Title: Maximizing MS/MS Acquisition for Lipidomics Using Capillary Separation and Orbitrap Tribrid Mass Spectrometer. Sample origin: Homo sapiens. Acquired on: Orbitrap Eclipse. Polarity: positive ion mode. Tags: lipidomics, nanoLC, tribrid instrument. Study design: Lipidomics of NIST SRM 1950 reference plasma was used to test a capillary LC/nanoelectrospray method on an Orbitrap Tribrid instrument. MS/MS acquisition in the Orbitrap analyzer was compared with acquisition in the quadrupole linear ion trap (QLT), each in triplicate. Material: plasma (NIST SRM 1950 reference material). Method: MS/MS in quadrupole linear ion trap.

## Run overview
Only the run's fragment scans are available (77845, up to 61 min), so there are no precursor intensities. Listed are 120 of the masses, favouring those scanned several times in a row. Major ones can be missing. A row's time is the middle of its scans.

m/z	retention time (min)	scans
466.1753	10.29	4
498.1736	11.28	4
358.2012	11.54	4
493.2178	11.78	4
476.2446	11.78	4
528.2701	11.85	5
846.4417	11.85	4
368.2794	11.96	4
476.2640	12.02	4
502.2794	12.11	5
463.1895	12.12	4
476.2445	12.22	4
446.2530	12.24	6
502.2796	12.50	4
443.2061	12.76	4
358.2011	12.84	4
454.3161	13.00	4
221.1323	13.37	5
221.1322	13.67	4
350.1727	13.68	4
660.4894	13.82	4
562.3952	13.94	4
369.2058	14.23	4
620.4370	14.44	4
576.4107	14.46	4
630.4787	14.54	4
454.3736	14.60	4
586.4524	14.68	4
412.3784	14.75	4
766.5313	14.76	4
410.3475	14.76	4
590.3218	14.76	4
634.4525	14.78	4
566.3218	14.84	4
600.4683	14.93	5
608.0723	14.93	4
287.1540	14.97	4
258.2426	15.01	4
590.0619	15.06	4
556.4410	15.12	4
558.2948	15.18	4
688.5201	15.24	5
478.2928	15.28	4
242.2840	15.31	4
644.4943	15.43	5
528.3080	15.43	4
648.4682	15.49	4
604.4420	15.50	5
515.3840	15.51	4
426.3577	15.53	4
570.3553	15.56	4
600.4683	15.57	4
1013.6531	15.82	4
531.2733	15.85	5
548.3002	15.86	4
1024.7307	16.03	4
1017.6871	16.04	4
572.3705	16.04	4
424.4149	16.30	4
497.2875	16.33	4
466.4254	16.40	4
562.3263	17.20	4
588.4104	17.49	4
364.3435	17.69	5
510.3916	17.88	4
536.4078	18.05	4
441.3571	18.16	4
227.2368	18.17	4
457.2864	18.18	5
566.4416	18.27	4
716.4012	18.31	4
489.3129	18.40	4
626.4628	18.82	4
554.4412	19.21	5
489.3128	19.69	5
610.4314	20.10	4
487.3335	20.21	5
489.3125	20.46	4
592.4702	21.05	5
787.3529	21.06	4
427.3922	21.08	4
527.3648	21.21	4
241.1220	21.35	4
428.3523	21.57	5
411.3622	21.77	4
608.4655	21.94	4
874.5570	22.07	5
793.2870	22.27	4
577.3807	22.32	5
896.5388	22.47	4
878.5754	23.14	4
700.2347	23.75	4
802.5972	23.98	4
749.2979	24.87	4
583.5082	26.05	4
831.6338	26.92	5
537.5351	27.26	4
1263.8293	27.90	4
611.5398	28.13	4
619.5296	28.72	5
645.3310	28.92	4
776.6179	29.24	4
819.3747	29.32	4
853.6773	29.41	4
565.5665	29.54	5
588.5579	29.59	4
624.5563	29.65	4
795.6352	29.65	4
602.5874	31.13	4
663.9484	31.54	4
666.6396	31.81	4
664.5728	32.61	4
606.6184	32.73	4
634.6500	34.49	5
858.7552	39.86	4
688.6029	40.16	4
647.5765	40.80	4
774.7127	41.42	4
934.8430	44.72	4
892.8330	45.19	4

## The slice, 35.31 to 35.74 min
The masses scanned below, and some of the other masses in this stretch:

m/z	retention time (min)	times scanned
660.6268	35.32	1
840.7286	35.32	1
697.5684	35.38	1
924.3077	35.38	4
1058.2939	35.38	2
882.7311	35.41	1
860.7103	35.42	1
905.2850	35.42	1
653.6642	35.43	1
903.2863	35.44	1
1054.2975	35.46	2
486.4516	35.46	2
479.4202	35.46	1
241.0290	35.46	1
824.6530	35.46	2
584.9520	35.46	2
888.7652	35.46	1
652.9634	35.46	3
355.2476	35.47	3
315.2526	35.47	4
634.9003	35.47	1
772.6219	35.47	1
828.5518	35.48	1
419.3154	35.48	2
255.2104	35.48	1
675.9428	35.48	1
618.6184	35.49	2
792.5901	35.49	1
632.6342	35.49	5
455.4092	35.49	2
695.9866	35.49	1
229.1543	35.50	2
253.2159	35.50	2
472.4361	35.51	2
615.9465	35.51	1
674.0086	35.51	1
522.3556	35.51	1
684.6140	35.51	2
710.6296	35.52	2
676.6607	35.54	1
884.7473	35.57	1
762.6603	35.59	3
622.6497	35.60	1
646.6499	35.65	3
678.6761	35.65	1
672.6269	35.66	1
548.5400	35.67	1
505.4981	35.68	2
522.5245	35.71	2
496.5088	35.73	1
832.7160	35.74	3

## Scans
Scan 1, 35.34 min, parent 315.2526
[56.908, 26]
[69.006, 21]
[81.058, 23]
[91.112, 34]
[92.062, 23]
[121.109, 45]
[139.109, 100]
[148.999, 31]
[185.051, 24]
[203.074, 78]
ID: Composition C18H35O4+; not identified further. A better scan would help confirm this. Some main peaks are unassigned, so the spectrum may be mixed.

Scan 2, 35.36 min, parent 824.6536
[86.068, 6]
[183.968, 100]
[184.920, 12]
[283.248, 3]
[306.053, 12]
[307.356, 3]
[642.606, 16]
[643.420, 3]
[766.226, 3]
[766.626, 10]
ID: Best ion formula, uncertain: C48H91NO7P+. Some main peaks are unassigned, so the spectrum may be mixed.

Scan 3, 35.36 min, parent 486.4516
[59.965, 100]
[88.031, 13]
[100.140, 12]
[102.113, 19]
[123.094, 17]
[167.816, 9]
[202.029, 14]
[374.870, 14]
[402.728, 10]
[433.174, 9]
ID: Best ion formula, uncertain: C29H60NO4+. Some main peaks are unassigned, so the spectrum may be mixed.

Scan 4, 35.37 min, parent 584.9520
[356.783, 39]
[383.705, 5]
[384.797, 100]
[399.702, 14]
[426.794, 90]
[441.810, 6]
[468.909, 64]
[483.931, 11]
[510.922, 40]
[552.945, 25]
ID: Likely inorganic or metal-containing ion. Confidence 0.65.

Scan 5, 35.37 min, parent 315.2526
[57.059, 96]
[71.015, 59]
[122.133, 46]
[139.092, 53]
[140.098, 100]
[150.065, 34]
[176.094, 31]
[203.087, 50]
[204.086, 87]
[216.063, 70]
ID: Best ion formula, uncertain: C18H35O4+. A better scan would help confirm this. Some main peaks are unassigned, so the spectrum may be mixed.

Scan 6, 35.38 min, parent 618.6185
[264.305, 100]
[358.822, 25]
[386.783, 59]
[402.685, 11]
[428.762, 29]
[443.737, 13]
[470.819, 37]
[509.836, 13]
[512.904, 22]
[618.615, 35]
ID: Likely inorganic or metal-containing ion. Confidence 0.65.

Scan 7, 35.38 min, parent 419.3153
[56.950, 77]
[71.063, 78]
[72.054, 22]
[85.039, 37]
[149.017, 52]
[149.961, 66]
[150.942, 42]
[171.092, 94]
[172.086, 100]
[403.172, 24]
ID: Best ion formula, uncertain: C26H43O4+. A better scan would help confirm this. Some main peaks are unassigned, so the spectrum may be mixed.

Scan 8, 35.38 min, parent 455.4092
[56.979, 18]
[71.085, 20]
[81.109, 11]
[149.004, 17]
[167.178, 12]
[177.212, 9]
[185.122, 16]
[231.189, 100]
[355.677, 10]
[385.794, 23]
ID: Best ion formula, uncertain: C28H55O4+. Some main peaks are unassigned, so the spectrum may be mixed.

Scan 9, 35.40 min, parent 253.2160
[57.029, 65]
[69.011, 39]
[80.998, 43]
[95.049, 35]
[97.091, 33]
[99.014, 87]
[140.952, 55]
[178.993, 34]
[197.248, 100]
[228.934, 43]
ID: Best ion formula, uncertain: C16H29O2+. Some main peaks are unassigned, so the spectrum may be mixed.

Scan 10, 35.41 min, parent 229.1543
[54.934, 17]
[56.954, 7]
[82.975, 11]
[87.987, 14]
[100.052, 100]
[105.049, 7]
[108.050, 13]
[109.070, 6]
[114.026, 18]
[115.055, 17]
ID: Best ion formula, uncertain: C11H21N2O3+. A better scan would help confirm this. Confidence 0.78.

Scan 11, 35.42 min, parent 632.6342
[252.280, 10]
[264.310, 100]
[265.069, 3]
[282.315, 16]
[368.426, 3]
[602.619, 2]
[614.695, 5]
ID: Composition C42H82NO2+; not identified further. A better scan would help confirm this. Some main peaks are unassigned, so the spectrum may be mixed.

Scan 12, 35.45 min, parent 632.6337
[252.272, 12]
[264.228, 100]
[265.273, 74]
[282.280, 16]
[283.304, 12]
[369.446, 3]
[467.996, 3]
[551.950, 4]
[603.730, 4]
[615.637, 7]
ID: Composition C42H82NO2+; not identified further. A better scan would help confirm this. Some main peaks are unassigned, so the spectrum may be mixed.

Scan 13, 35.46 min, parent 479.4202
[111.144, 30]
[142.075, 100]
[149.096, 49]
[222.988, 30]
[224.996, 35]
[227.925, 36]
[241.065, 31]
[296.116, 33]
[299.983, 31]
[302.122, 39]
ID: Unassigned.

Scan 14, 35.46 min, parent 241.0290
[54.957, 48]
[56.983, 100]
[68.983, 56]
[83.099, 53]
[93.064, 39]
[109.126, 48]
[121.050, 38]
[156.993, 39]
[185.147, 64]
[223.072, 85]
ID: Unassigned.

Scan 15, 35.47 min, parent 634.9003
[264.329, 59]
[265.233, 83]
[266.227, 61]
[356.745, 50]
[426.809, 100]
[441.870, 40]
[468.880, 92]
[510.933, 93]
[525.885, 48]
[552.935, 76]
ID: Likely inorganic or metal-containing ion. Confidence 0.65.

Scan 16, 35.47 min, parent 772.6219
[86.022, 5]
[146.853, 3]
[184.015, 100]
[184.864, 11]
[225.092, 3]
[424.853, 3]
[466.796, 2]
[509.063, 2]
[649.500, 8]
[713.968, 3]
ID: Tentatively the lipid PC 36:0 (C44H88NO8P, [M+H-H2O]+). Confidence 0.61.
Fragment ions: 184.015 = C7H7NO3P+

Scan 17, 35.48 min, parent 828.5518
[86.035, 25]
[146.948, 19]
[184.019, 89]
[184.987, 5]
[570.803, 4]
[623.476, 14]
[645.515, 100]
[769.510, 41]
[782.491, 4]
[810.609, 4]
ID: Probably PC 38:6, C46H80NO8P, as [M+Na]+. Another ion of the same compound would help confirm this. Confidence 0.84.
Fragment ions: 769.510 = C44H75NaO7P+ (C2H5NO lost); 146.948 = C3O5P+

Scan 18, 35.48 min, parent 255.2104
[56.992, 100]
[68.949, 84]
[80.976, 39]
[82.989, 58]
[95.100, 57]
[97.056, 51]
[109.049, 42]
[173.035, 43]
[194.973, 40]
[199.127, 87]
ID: Unassigned.

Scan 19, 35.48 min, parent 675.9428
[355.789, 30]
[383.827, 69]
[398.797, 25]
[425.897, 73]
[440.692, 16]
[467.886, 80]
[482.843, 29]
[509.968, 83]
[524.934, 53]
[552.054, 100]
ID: Likely inorganic or metal-containing ion. Confidence 0.65.

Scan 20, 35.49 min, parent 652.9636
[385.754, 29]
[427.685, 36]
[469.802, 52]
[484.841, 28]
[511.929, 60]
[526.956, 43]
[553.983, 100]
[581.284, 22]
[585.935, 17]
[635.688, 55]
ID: Likely inorganic or metal-containing ion. Confidence 0.65.

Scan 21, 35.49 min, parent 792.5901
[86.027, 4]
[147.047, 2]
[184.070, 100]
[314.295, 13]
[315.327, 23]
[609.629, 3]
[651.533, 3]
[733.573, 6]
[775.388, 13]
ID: Best ion formula, uncertain: C46H83NO7P+.

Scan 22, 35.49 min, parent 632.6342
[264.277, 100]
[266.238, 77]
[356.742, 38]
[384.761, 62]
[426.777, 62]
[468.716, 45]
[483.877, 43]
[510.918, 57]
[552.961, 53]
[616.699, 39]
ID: Likely inorganic or metal-containing ion. Confidence 0.65.

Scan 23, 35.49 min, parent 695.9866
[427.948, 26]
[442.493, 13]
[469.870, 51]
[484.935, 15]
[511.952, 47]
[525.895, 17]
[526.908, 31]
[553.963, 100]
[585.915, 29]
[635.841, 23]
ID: Likely inorganic or metal-containing ion. Confidence 0.65.

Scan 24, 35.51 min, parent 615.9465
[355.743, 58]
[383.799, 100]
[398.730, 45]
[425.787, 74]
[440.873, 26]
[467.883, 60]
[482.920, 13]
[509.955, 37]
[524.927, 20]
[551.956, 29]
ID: Likely inorganic or metal-containing ion. Confidence 0.65.

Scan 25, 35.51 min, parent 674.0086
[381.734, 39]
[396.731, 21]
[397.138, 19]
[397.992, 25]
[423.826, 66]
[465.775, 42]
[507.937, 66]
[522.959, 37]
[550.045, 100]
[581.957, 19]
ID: Likely inorganic or metal-containing ion. Confidence 0.65.

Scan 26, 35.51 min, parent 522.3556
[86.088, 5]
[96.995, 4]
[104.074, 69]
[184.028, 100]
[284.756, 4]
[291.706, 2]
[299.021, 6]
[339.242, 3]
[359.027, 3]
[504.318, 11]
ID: Best ion formula, uncertain: C26H53NO7P+. Confidence 0.81. Class: Glycerophospholipids.
Fragment ions: 184.028 = C8H9O3P+•

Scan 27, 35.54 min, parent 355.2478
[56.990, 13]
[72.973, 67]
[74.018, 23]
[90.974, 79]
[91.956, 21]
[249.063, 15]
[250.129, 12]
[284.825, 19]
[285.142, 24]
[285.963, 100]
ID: Likely siloxane background ion. A better scan would help confirm this. Confidence 0.93.

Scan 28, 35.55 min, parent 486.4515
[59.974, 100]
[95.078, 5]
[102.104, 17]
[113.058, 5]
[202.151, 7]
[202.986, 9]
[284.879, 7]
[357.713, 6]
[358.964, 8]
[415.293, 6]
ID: Best ion formula, uncertain: C29H60NO4+. Some main peaks are unassigned, so the spectrum may be mixed.

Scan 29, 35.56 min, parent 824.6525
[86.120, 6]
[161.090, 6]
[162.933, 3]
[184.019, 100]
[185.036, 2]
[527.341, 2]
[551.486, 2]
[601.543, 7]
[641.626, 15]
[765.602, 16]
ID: Best ion formula, uncertain: C48H91NO7P+. Some main peaks are unassigned, so the spectrum may be mixed.

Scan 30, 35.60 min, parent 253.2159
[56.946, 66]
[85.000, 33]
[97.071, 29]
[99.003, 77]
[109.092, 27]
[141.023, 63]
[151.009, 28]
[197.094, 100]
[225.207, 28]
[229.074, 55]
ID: Unknown.

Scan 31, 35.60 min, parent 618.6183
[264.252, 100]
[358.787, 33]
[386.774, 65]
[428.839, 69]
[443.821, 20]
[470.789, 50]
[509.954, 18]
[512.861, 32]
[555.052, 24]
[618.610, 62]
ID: Likely inorganic or metal-containing ion. Confidence 0.65.

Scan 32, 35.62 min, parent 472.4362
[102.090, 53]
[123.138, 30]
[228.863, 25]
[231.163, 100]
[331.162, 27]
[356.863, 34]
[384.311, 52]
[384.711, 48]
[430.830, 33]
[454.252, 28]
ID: Best ion formula, uncertain: C28H58NO4+. Some main peaks are unassigned, so the spectrum may be mixed.

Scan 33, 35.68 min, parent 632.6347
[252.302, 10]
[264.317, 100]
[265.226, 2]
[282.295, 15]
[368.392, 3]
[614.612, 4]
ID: Composition C42H82NO2+; not identified further. A better scan would help confirm this. Some main peaks are unassigned, so the spectrum may be mixed.

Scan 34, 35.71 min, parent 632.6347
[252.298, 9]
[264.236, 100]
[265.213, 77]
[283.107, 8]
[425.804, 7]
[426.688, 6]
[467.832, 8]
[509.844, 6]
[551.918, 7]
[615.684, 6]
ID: Composition C42H82NO2+; not identified further. A better scan would help confirm this. Some main peaks are unassigned, so the spectrum may be mixed.

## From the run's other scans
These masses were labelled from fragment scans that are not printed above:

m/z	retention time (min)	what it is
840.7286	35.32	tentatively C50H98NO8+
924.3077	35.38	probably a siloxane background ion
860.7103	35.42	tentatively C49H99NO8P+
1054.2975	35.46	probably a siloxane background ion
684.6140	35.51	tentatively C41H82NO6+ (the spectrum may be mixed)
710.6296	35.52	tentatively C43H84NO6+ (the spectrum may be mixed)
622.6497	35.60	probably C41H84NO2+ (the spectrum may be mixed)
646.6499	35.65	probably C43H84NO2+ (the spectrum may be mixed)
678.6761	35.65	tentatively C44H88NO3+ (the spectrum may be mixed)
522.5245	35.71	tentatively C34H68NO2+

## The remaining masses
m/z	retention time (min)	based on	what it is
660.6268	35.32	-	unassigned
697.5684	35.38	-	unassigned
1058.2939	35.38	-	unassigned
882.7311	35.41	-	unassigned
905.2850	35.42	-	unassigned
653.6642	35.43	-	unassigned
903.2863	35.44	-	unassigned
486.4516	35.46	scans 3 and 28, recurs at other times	tentatively C29H60NO4+ (the spectrum may be mixed) (perhaps background, or a peak's tail)
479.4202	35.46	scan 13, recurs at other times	unassigned (perhaps background, or a peak's tail)
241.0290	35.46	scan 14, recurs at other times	unassigned (perhaps background, or a peak's tail)
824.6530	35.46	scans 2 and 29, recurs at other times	tentatively C48H91NO7P+ (the spectrum may be mixed) (perhaps background, or a peak's tail)
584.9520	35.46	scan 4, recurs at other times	probably an inorganic or metal-containing ion (perhaps background, or a peak's tail)
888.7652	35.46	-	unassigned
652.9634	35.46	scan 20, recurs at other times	probably an inorganic or metal-containing ion (perhaps background, or a peak's tail)
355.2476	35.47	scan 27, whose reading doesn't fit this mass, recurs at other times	unassigned (perhaps background, or a peak's tail)
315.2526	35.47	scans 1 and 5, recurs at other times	probably C18H35O4+ (the spectrum may be mixed) (perhaps background, or a peak's tail)
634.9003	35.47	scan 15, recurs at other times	probably an inorganic or metal-containing ion (perhaps background, or a peak's tail)
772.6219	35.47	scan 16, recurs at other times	tentatively PC 36:0, C44H88NO8P [M+H-H2O]+ (perhaps background, or a peak's tail)
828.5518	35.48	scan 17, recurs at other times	likely PC 38:6, C46H80NO8P [M+Na]+ (perhaps background, or a peak's tail)
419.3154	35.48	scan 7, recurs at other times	tentatively C26H43O4+ (the spectrum may be mixed) (perhaps background, or a peak's tail)
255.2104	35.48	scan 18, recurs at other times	unassigned (perhaps background, or a peak's tail)
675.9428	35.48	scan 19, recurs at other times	probably an inorganic or metal-containing ion (perhaps background, or a peak's tail)
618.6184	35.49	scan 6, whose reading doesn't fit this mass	unassigned
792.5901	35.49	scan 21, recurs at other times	tentatively C46H83NO7P+ (perhaps background, or a peak's tail)
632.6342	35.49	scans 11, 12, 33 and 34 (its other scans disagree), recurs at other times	probably C42H82NO2+ (the spectrum may be mixed) (perhaps background, or a peak's tail)
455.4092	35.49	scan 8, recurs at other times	tentatively C28H55O4+ (the spectrum may be mixed) (perhaps background, or a peak's tail)
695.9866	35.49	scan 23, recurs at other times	probably an inorganic or metal-containing ion (perhaps background, or a peak's tail)
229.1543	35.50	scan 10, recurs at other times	tentatively C11H21N2O3+ (perhaps background, or a peak's tail)
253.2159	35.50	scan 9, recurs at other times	tentatively C16H29O2+ (the spectrum may be mixed) (perhaps background, or a peak's tail)
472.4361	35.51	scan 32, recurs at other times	tentatively C28H58NO4+ (the spectrum may be mixed) (perhaps background, or a peak's tail)
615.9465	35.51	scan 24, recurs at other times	probably an inorganic or metal-containing ion (perhaps background, or a peak's tail)
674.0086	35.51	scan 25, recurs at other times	probably an inorganic or metal-containing ion (perhaps background, or a peak's tail)
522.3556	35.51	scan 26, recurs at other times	tentatively C26H53NO7P+ (perhaps background, or a peak's tail)
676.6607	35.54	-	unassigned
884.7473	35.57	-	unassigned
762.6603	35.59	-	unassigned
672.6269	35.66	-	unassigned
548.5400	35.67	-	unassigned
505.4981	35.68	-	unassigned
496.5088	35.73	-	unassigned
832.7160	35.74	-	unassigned